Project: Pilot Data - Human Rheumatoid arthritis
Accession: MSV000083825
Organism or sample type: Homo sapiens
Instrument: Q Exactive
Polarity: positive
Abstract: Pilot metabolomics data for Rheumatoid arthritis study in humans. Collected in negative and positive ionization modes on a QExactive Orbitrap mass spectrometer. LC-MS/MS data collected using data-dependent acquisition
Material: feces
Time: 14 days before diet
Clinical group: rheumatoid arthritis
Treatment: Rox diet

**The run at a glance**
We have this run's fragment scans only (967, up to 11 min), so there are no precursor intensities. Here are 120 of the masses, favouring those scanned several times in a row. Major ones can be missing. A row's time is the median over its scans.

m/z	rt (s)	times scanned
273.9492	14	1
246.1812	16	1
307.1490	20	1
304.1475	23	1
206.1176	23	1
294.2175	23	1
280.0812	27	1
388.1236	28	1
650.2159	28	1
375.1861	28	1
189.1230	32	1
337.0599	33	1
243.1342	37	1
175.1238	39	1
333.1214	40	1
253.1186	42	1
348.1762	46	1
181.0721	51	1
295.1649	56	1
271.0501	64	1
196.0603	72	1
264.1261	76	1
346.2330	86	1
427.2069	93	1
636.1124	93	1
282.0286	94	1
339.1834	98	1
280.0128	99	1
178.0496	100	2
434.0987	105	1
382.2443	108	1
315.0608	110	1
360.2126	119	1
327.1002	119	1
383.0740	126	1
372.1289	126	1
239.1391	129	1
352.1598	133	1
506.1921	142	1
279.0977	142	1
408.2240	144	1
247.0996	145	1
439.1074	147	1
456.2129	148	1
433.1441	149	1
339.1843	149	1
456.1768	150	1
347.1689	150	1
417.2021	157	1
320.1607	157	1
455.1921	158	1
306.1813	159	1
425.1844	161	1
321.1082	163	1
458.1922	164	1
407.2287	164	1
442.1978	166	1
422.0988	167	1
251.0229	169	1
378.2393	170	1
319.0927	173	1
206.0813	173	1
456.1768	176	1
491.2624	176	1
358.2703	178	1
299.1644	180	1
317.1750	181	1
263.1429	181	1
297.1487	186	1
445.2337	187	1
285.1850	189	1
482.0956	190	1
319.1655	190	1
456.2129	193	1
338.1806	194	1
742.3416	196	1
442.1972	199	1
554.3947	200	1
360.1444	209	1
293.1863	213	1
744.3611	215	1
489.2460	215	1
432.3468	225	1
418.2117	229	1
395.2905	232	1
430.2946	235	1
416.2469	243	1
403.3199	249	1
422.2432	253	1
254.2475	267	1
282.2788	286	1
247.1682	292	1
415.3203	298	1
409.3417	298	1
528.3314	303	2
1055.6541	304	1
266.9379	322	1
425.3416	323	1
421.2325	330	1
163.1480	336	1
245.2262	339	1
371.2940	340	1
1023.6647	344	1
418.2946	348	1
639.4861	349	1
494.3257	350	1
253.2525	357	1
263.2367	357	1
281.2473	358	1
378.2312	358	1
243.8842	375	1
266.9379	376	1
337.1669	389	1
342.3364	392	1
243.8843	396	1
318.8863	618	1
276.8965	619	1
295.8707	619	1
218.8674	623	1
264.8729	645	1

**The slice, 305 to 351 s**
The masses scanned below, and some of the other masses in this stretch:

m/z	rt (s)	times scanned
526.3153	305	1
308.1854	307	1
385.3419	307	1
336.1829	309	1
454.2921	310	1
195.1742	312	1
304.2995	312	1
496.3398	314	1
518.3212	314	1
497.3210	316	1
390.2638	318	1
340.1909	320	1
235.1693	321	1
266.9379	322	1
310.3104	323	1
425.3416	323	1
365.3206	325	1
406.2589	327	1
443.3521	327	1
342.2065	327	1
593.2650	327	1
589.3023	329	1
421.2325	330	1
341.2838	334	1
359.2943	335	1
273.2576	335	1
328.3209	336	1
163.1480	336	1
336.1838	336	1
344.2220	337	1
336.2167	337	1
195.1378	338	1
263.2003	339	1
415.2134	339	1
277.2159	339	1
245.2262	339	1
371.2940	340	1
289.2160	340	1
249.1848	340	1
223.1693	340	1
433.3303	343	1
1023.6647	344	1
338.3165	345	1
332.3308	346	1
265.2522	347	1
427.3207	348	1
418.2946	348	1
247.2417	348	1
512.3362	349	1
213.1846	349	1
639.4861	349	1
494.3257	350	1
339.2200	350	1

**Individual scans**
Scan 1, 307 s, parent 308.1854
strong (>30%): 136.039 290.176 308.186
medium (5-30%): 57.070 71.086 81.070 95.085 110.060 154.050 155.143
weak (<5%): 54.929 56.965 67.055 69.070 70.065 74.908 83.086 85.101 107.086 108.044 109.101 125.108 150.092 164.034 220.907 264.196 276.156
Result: Tentatively 5-(decanoylamino)-2-hydroxybenzoic acid, CCCCCCCCCC(=O)Nc1ccc(O)c(C(=O)O)c1 (C17H25NO4, [M+H]+). Estimated probability 0.68.
Chance of each structure for C17H25NO4 [M+H]+: 0.68 5-(decanoylamino)-2-hydroxybenzoic acid, CCCCCCCCCC(=O)Nc1ccc(O)c(C(=O)O)c1; 0.32 none of these
Peaks: 57.070 C4H9+; 69.070 C5H9+; 71.086 C5H11+; 81.070 C6H9+; 85.101 C6H13+; 95.085 C7H11+; 110.060 C6H8NO+; 136.039 C7H6NO2+; 154.050 C7H8NO3+; 155.143 C10H19O+; 164.034 C8H6NO3+; 290.176 C17H24NO3+ (H2O lost); 308.186 C17H26NO4+ (precursor)

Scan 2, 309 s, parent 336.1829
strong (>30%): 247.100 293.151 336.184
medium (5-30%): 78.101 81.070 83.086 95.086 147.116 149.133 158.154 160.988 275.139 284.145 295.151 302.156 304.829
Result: By mass alone: 158.154 C9H20NO+, 95.086 C7H11+, 83.086 C6H11+, 81.070 C6H9+. No confident formula. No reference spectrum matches.

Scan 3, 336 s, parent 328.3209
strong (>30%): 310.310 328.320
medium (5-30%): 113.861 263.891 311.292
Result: The ion is C20H42NO2+. Estimated probability 1.00.
Peaks: 310.310 C20H40NO+ (H2O lost); 328.320 C20H42NO2+ (precursor)

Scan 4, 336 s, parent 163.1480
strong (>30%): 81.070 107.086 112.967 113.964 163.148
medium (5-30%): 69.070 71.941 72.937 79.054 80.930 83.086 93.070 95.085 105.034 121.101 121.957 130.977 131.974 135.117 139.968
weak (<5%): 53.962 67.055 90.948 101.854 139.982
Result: The ion is C12H19+. Estimated probability 0.99.
Peaks: 67.055 C5H7+ (C7H12 lost); 69.070 C5H9+ (C7H10 lost); 79.054 C6H7+ (C6H12 lost); 81.070 C6H9+ (C6H10 lost); 83.086 C6H11+ (C6H8 lost); 93.070 C7H9+ (C5H10 lost); 95.085 C7H11+ (C5H8 lost); 107.086 C8H11+ (C4H8 lost); 121.101 C9H13+ (C3H6 lost); 135.117 C10H15+ (C2H4 lost); 163.148 C12H19+ (precursor)

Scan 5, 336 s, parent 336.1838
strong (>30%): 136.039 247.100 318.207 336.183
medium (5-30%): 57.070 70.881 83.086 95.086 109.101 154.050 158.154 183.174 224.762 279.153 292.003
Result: Likely Hydroxychloroquine, CCN(CCO)CCCC(C)Nc1ccnc2cc(Cl)ccc12 (C18H26ClN3O, [M+H]+). Estimated probability 0.73. Class: Quinolines and derivatives.
Chance of each structure for C18H26ClN3O [M+H]+: 0.73 Hydroxychloroquine, CCN(CCO)CCCC(C)Nc1ccnc2cc(Cl)ccc12; 0.07 CC[N+]([O-])(CC)CCCC(C)Nc1ccnc2cc(Cl)ccc12; 0.20 none of these
Peaks: 57.070 C4H9+; 83.086 C6H11+; 95.086 C7H11+; 109.101 C8H13+; 158.154 C9H20NO+; 183.174 C12H23O+; 247.100 C14H16ClN2+ (C4H11NO lost); 336.183 C18H27ClN3O+ (precursor)

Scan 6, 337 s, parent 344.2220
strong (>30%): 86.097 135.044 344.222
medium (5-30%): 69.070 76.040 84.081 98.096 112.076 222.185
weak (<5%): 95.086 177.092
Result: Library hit: Piperolein B; C21H29NO3; [M+H]+; C(CC=Cc1ccc2c(c1)OCO2)CCCCC(=O)N1CCCCC1.
Peaks: 69.070 C5H9+; 84.081 C5H10N+ tetrahydropyridinium (piperidine type); 86.097 C5H12N+; 98.096 C6H12N+; 112.076 C6H10NO+; 135.044 C8H7O2+; 222.185 C14H24NO+; 344.222 C21H30NO3+ (precursor)

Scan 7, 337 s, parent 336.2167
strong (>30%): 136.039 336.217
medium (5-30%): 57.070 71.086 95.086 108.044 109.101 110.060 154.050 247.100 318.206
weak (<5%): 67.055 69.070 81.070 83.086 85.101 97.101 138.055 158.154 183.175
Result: [M+H]+ of C19H29NO4; a weak lead is 5-(dodecanoylamino)-2-hydroxybenzoic acid, CCCCCCCCCCCC(=O)Nc1ccc(O)c(C(=O)O)c1 or something close to it. Estimated probability 0.62.
Peaks: 57.070 C4H9+; 71.086 C5H11+; 81.070 C6H9+; 83.086 C6H11+; 85.101 C6H13+; 95.086 C7H11+; 108.044 C6H6NO+; 109.101 C8H13+; 110.060 C6H8NO+; 136.039 C7H6NO2+; 154.050 C7H8NO3+; 158.154 C9H20NO+; 183.175 C12H23O+; 318.206 C19H28NO3+ (H2O lost); 336.217 C19H30NO4+ (precursor)

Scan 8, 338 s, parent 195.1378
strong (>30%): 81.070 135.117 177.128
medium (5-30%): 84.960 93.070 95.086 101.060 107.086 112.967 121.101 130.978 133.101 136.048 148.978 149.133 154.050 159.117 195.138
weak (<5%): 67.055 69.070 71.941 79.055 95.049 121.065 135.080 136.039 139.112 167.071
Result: The ion is C12H19O2+. Estimated probability 1.00.
Peaks: 81.070 C6H9+; 93.070 C7H9+; 95.086 C7H11+; 101.060 C5H9O2+ (C7H10 lost); 107.086 C8H11+ (C4H8O2 lost); 121.065 C8H9O+ (C4H10O lost); 121.101 C9H13+ (C3H6O2 lost); 133.101 C10H13+ (C2H6O2 lost); 135.117 C10H15+ (C2H4O2 lost); 149.133 C11H17+ (CH2O2 lost); 159.117 C12H15+ (2 H2O lost); 177.128 C12H17O+ (H2O lost); 195.138 C12H19O2+ (precursor)

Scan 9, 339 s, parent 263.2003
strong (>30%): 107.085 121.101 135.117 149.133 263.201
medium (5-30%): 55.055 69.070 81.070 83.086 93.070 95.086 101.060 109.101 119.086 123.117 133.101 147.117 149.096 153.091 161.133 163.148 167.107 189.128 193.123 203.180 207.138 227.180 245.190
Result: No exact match. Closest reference: 4-hydroxy-6-[2-(2-methyl-1,2,4a,5,6,7,8,8a-octahydronaphthalen-1-yl)ethyl]oxan-2-one, CC1C=CC2CCCCC2C1CCC1CC(O)CC(=O)O1 ([M+H-H2O]+ 275.2006), shifted by -12.0000 (-C). Ion formula C17H27O2+. The link is tentative.
Peaks: 69.070 C5H9+; 81.070 C6H9+; 83.086 C6H11+; 93.070 C7H9+; 95.086 C7H11+; 107.085 C8H11+; 109.101 C8H13+; 119.086 C9H11+; 121.101 C9H13+; 123.117 C9H15+; 133.101 C10H13+; 135.117 C10H15+; 147.117 C11H15+; 149.096 C10H13O+; 149.133 C11H17+; 161.133 C12H17+; 167.107 C10H15O2+ (C7H12 lost); 189.128 C13H17O+ (C4H10O lost); 193.123 C12H17O2+ (C5H10 lost); 203.180 C15H23+ (C2H4O2 lost); 207.138 C13H19O2+ (C4H8 lost); 227.180 C17H23+ (2 H2O lost); 245.190 C17H25O+ (H2O lost); 263.201 C17H27O2+ (precursor)

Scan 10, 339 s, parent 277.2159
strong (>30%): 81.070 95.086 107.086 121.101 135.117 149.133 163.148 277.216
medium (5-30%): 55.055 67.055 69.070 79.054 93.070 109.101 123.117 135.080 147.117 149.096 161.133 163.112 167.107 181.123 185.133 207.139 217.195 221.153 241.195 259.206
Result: The ion is C18H29O2+. Estimated probability 1.00.
Peaks: 55.055 C4H7+; 67.055 C5H7+; 69.070 C5H9+; 79.054 C6H7+; 81.070 C6H9+; 93.070 C7H9+; 95.086 C7H11+; 107.086 C8H11+; 109.101 C8H13+; 121.101 C9H13+; 123.117 C9H15+; 135.080 C9H11O+; 135.117 C10H15+; 147.117 C11H15+; 149.096 C10H13O+; 149.133 C11H17+; 161.133 C12H17+; 163.112 C11H15O+; 163.148 C12H19+; 167.107 C10H15O2+; 181.123 C11H17O2+ (C7H12 lost); 207.139 C13H19O2+ (C5H10 lost); 217.195 C16H25+ (C2H4O2 lost); 221.153 C14H21O2+ (C4H8 lost); 241.195 C18H25+ (2 H2O lost); 259.206 C18H27O+ (H2O lost); 277.216 C18H29O2+ (precursor)

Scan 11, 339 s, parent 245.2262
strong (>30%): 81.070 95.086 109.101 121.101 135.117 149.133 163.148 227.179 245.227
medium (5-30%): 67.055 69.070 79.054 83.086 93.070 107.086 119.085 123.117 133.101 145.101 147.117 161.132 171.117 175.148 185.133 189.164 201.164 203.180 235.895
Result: The ion is C18H29+. Estimated probability 1.00.
Peaks: 67.055 C5H7+; 69.070 C5H9+; 79.054 C6H7+; 81.070 C6H9+; 83.086 C6H11+; 93.070 C7H9+; 95.086 C7H11+; 107.086 C8H11+; 109.101 C8H13+; 119.085 C9H11+; 121.101 C9H13+; 123.117 C9H15+; 133.101 C10H13+; 135.117 C10H15+; 145.101 C11H13+; 147.117 C11H15+ (C7H14 lost); 149.133 C11H17+ (C7H12 lost); 161.132 C12H17+ (C6H12 lost); 163.148 C12H19+ (C6H10 lost); 175.148 C13H19+ (C5H10 lost); 189.164 C14H21+ (C4H8 lost); 201.164 C15H21+ (C3H8 lost); 203.180 C15H23+ (C3H6 lost); 245.227 C18H29+ (precursor)

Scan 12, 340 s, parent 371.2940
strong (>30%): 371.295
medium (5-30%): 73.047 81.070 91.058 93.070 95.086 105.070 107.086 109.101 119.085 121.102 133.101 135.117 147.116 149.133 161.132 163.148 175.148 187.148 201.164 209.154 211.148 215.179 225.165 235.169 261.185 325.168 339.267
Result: The ion is C25H39O2+. Estimated probability 1.00. Class: Steroids and steroid derivatives.
Peaks: 81.070 C6H9+; 93.070 C7H9+; 95.086 C7H11+; 105.070 C8H9+; 107.086 C8H11+; 109.101 C8H13+; 119.085 C9H11+; 121.102 C9H13+; 133.101 C10H13+; 135.117 C10H15+; 147.116 C11H15+; 149.133 C11H17+; 161.132 C12H17+; 163.148 C12H19+; 175.148 C13H19+; 187.148 C14H19+; 201.164 C15H21+; 209.154 C13H21O2+; 211.148 C16H19+; 215.179 C16H23+; 225.165 C17H21+; 235.169 C15H23O2+; 261.185 C17H25O2+; 339.267 C24H35O+ (CH4O lost); 371.295 C25H39O2+ (precursor)

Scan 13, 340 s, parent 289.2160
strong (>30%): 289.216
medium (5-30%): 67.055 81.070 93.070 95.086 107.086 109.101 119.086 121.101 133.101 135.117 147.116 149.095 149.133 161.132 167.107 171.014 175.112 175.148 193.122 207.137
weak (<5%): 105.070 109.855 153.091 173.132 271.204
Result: The ion is C19H29O2+. Estimated probability 1.00.
Peaks: 67.055 C5H7+; 81.070 C6H9+; 93.070 C7H9+; 95.086 C7H11+; 105.070 C8H9+; 107.086 C8H11+; 109.101 C8H13+; 119.086 C9H11+; 121.101 C9H13+; 133.101 C10H13+; 135.117 C10H15+; 147.116 C11H15+; 149.095 C10H13O+; 149.133 C11H17+; 153.091 C9H13O2+; 161.132 C12H17+; 167.107 C10H15O2+; 173.132 C13H17+; 175.112 C12H15O+; 175.148 C13H19+; 193.122 C12H17O2+ (C7H12 lost); 207.137 C13H19O2+ (C6H10 lost); 289.216 C19H29O2+ (precursor)

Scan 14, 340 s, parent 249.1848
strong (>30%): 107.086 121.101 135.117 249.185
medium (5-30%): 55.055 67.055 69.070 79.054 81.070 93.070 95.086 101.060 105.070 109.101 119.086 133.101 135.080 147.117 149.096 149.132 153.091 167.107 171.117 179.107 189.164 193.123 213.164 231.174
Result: The ion is C16H25O2+. Estimated probability 1.00.
Peaks: 55.055 C4H7+; 67.055 C5H7+; 69.070 C5H9+; 79.054 C6H7+; 81.070 C6H9+; 93.070 C7H9+; 95.086 C7H11+; 101.060 C5H9O2+; 105.070 C8H9+; 107.086 C8H11+; 109.101 C8H13+; 119.086 C9H11+; 121.101 C9H13+; 133.101 C10H13+; 135.080 C9H11O+; 135.117 C10H15+; 147.117 C11H15+; 149.096 C10H13O+; 149.132 C11H17+; 153.091 C9H13O2+ (C7H12 lost); 167.107 C10H15O2+ (C6H10 lost); 171.117 C13H15+; 179.107 C11H15O2+ (C5H10 lost); 189.164 C14H21+ (C2H4O2 lost); 193.123 C12H17O2+ (C4H8 lost); 213.164 C16H21+ (2 H2O lost); 231.174 C16H23O+ (H2O lost); 249.185 C16H25O2+ (precursor)

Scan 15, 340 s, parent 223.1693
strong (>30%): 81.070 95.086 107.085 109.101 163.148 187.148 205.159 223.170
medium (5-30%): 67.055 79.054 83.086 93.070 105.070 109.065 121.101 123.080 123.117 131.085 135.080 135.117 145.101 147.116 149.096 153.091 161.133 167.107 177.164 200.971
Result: The ion is C14H23O2+. Estimated probability 1.00.
Peaks: 67.055 C5H7+; 79.054 C6H7+; 81.070 C6H9+; 83.086 C6H11+; 93.070 C7H9+; 95.086 C7H11+; 105.070 C8H9+; 107.085 C8H11+; 109.065 C7H9O+; 109.101 C8H13+; 121.101 C9H13+; 123.080 C8H11O+; 123.117 C9H15+; 135.080 C9H11O+ (C5H12O lost); 135.117 C10H15+ (C4H8O2 lost); 145.101 C11H13+; 147.116 C11H15+ (C3H8O2 lost); 149.096 C10H13O+ (C4H10O lost); 153.091 C9H13O2+ (C5H10 lost); 161.133 C12H17+ (C2H6O2 lost); 163.148 C12H19+ (C2H4O2 lost); 167.107 C10H15O2+ (C4H8 lost); 177.164 C13H21+ (CH2O2 lost); 187.148 C14H19+ (2 H2O lost); 205.159 C14H21O+ (H2O lost); 223.170 C14H23O2+ (precursor)

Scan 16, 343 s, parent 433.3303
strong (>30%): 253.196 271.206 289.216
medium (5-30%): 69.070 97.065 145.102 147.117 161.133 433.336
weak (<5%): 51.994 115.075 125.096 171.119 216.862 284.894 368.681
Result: C27H45O4+; most likely C27H44O4 as [M+H]+. No structure assigned. Estimated probability 0.98. Class: Prenol lipids.
Peaks: 69.070 C5H9+; 97.065 C6H9O+; 115.075 C6H11O2+; 125.096 C8H13O+; 147.117 C11H15+; 161.133 C12H17+; 271.206 C19H27O+; 289.216 C19H29O2+; 433.336 C27H45O4+ (precursor)

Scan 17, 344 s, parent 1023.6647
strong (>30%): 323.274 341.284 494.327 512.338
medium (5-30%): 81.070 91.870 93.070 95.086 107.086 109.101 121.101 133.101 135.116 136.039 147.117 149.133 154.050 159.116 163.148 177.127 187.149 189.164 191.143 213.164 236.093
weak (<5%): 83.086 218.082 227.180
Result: The ion is C62H91N2O10+. Estimated probability 0.93.
Peaks: 81.070 C6H9+; 83.086 C6H11+; 93.070 C7H9+; 95.086 C7H11+; 107.086 C8H11+; 109.101 C8H13+; 121.101 C9H13+; 133.101 C10H13+; 135.116 C10H15+; 136.039 C7H6NO2+; 147.117 C11H15+; 149.133 C11H17+; 154.050 C7H8NO3+; 159.116 C12H15+; 163.148 C12H19+; 177.127 C12H17O+; 187.149 C14H19+; 189.164 C14H21+; 191.143 C13H19O+; 213.164 C16H21+; 218.082 C12H12NO3+; 227.180 C17H23+; 236.093 C12H14NO4+; 323.274 C24H35+; 341.284 C24H37O+; 494.327 C31H44NO4+; 512.338 C31H46NO5+

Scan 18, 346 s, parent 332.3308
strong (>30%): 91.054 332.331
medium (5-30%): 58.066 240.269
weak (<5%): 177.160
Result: The ion is C23H42N+. Estimated probability 1.00. Class: Benzene and substituted derivatives.
Peaks: 58.066 C3H8N+; 91.054 C7H7+; 240.269 C16H34N+ (C7H8 lost); 332.331 C23H42N+ (precursor)

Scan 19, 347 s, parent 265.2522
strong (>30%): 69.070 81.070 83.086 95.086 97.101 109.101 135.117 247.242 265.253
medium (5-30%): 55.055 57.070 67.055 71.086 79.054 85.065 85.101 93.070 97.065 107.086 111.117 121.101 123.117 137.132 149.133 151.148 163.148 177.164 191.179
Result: The ion is C18H33O+. Estimated probability 1.00.
Peaks: 55.055 C4H7+; 57.070 C4H9+; 67.055 C5H7+; 69.070 C5H9+; 71.086 C5H11+; 79.054 C6H7+; 81.070 C6H9+; 83.086 C6H11+; 85.065 C5H9O+; 85.101 C6H13+; 93.070 C7H9+; 95.086 C7H11+; 97.065 C6H9O+; 97.101 C7H13+; 107.086 C8H11+; 109.101 C8H13+; 111.117 C8H15+; 121.101 C9H13+; 123.117 C9H15+; 135.117 C10H15+; 137.132 C10H17+; 149.133 C11H17+; 151.148 C11H19+; 163.148 C12H19+; 177.164 C13H21+ (C5H12O lost); 191.179 C14H23+ (C4H10O lost); 247.242 C18H31+ (H2O lost); 265.253 C18H33O+ (precursor)

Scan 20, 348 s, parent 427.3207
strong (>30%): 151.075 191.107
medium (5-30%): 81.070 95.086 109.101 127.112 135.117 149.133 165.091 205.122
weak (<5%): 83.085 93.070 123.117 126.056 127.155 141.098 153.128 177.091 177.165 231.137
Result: The ion is C28H43O3+. Estimated probability 0.97.
Chance of each structure for C28H42O3 [M+H]+: 0.23 13'-Hydroxy-gamma-tocotrienol, CC(=CCCC(C)=CCCC(C)=CCCC1(C)CCc2cc(O)c(C)c(C)c2O1)CO; 0.05 CC(C)=CCCC(C)=CCCC(C)=CCCC(C)(O)CCC1=CC(=O)C(C)=C(C)C1=O; 0.04 CC(C)=CCCC(C)=CCCC(C)=CCCC1(C)CCc2c(C)c(OO)cc(C)c2O1; 0.04 CC(C)=CCCC(C)=CCCC(C)=CCCC1(C)CCc2cc(OO)c(C)c(C)c2O1; 0.64 none of these
Peaks: 81.070 C6H9+; 95.086 C7H11+; 109.101 C8H13+; 123.117 C9H15+; 127.112 C8H15O+; 135.117 C10H15+; 149.133 C11H17+; 151.075 C9H11O2+; 153.128 C10H17O+; 165.091 C10H13O2+; 177.091 C11H13O2+; 191.107 C12H15O2+; 205.122 C13H17O2+; 231.137 C15H19O2+

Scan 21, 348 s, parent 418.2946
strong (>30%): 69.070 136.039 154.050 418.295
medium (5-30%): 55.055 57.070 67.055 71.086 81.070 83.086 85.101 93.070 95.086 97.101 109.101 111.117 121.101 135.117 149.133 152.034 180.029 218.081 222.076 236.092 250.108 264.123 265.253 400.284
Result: The ion is C25H40NO4+. Estimated probability 1.00.
Peaks: 55.055 C4H7+; 57.070 C4H9+; 67.055 C5H7+; 69.070 C5H9+; 71.086 C5H11+; 81.070 C6H9+; 83.086 C6H11+; 85.101 C6H13+; 93.070 C7H9+; 95.086 C7H11+; 97.101 C7H13+; 109.101 C8H13+; 111.117 C8H15+; 121.101 C9H13+; 135.117 C10H15+; 136.039 C7H6NO2+; 149.133 C11H17+; 152.034 C7H6NO3+; 154.050 C7H8NO3+; 180.029 C8H6NO4+; 218.081 C12H12NO3+; 222.076 C11H12NO4+; 236.092 C12H14NO4+; 250.108 C13H16NO4+; 264.123 C14H18NO4+; 265.253 C18H33O+; 400.284 C25H38NO3+ (H2O lost); 418.295 C25H40NO4+ (precursor)

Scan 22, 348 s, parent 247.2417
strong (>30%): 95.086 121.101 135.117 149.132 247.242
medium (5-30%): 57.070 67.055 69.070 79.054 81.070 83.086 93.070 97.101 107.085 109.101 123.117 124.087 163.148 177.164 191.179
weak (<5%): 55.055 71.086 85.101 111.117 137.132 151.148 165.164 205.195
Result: The ion is C18H31+. Estimated probability 1.00.
Peaks: 55.055 C4H7+; 57.070 C4H9+; 67.055 C5H7+; 69.070 C5H9+; 71.086 C5H11+; 79.054 C6H7+; 81.070 C6H9+; 83.086 C6H11+; 85.101 C6H13+; 93.070 C7H9+; 95.086 C7H11+; 97.101 C7H13+; 107.085 C8H11+; 109.101 C8H13+; 121.101 C9H13+; 123.117 C9H15+; 135.117 C10H15+; 137.132 C10H17+; 149.132 C11H17+ (C7H14 lost); 151.148 C11H19+ (C7H12 lost); 163.148 C12H19+ (C6H12 lost); 165.164 C12H21+ (C6H10 lost); 177.164 C13H21+ (C5H10 lost); 191.179 C14H23+ (C4H8 lost); 205.195 C15H25+ (C3H6 lost); 247.242 C18H31+ (precursor)

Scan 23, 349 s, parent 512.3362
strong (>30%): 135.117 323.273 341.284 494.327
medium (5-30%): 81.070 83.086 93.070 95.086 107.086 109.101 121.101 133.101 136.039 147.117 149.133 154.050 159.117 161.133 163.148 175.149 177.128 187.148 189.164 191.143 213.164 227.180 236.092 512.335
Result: The ion is C31H46NO5+. Estimated probability 0.98.
Peaks: 81.070 C6H9+; 83.086 C6H11+; 93.070 C7H9+; 95.086 C7H11+; 107.086 C8H11+; 109.101 C8H13+; 121.101 C9H13+; 133.101 C10H13+; 135.117 C10H15+; 136.039 C7H6NO2+; 147.117 C11H15+; 149.133 C11H17+; 154.050 C7H8NO3+; 159.117 C12H15+; 161.133 C12H17+; 163.148 C12H19+; 175.149 C13H19+; 177.128 C12H17O+; 187.148 C14H19+; 189.164 C14H21+; 191.143 C13H19O+; 213.164 C16H21+; 227.180 C17H23+; 236.092 C12H14NO4+; 323.273 C24H35+; 341.284 C24H37O+; 494.327 C31H44NO4+ (H2O lost); 512.335 C31H46NO5+ (precursor)

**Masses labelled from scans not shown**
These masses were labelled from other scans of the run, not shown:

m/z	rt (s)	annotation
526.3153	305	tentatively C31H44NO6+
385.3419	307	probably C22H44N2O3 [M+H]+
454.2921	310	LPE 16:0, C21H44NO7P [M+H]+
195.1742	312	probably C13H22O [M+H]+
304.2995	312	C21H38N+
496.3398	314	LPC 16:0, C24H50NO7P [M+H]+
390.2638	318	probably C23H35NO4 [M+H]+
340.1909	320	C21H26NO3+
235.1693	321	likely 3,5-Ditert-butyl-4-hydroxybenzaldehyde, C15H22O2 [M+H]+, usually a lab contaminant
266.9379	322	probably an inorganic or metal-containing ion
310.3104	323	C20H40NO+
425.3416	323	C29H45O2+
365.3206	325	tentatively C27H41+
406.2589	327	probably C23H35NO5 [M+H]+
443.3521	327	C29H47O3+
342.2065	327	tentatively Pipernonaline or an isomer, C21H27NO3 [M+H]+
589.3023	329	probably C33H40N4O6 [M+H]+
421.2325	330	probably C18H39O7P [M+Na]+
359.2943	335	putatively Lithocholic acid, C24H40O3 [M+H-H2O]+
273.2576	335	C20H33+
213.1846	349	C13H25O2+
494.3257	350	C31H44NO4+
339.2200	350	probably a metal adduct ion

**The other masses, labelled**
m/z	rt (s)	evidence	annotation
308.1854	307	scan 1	tentatively 5-(decanoylamino)-2-hydroxybenzoic acid, C17H25NO4 [M+H]+
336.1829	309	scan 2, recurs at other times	unknown (perhaps background, or a peak's tail)
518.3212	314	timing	probably [M+Na]+ of the molecule that gives 496.3398 (LPC 16:0)
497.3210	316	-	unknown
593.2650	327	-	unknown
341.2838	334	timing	probably [M+H-2H2O]+ of the molecule that gives 359.2943 (putatively Lithocholic acid)
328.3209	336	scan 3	C20H42NO2+
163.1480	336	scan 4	C12H19+
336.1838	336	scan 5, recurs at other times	likely Hydroxychloroquine, C18H26ClN3O [M+H]+ (perhaps background, or a peak's tail)
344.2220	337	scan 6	putatively Piperolein B, C21H29NO3 [M+H]+
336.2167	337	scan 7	tentatively 5-(dodecanoylamino)-2-hydroxybenzoic acid or an isomer, C19H29NO4 [M+H]+
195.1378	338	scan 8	C12H19O2+
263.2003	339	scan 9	C17H27O2+
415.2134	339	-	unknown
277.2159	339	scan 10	C18H29O2+
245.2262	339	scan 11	C18H29+
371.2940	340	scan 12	C25H39O2+
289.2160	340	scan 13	C19H29O2+
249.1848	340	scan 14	C16H25O2+
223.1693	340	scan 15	C14H23O2+
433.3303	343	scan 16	probably C27H44O4 [M+H]+
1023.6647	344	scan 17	C62H91N2O10+
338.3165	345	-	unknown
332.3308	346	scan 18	C23H42N+
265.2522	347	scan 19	C18H33O+
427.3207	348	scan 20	C28H43O3+
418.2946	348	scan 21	C25H40NO4+
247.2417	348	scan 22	C18H31+
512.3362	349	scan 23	C31H46NO5+
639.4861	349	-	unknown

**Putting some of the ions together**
- At 314 s, 2 masses probably come from one molecule, LPC 16:0 (C24H50NO7P): 496.3398 [M+H]+ and 518.3212 [M+Na]+.
- At 335 s, 2 masses probably come from one molecule, putatively Lithocholic acid (C24H40O3): 359.2943 [M+H-H2O]+ and 341.2838 [M+H-2H2O]+.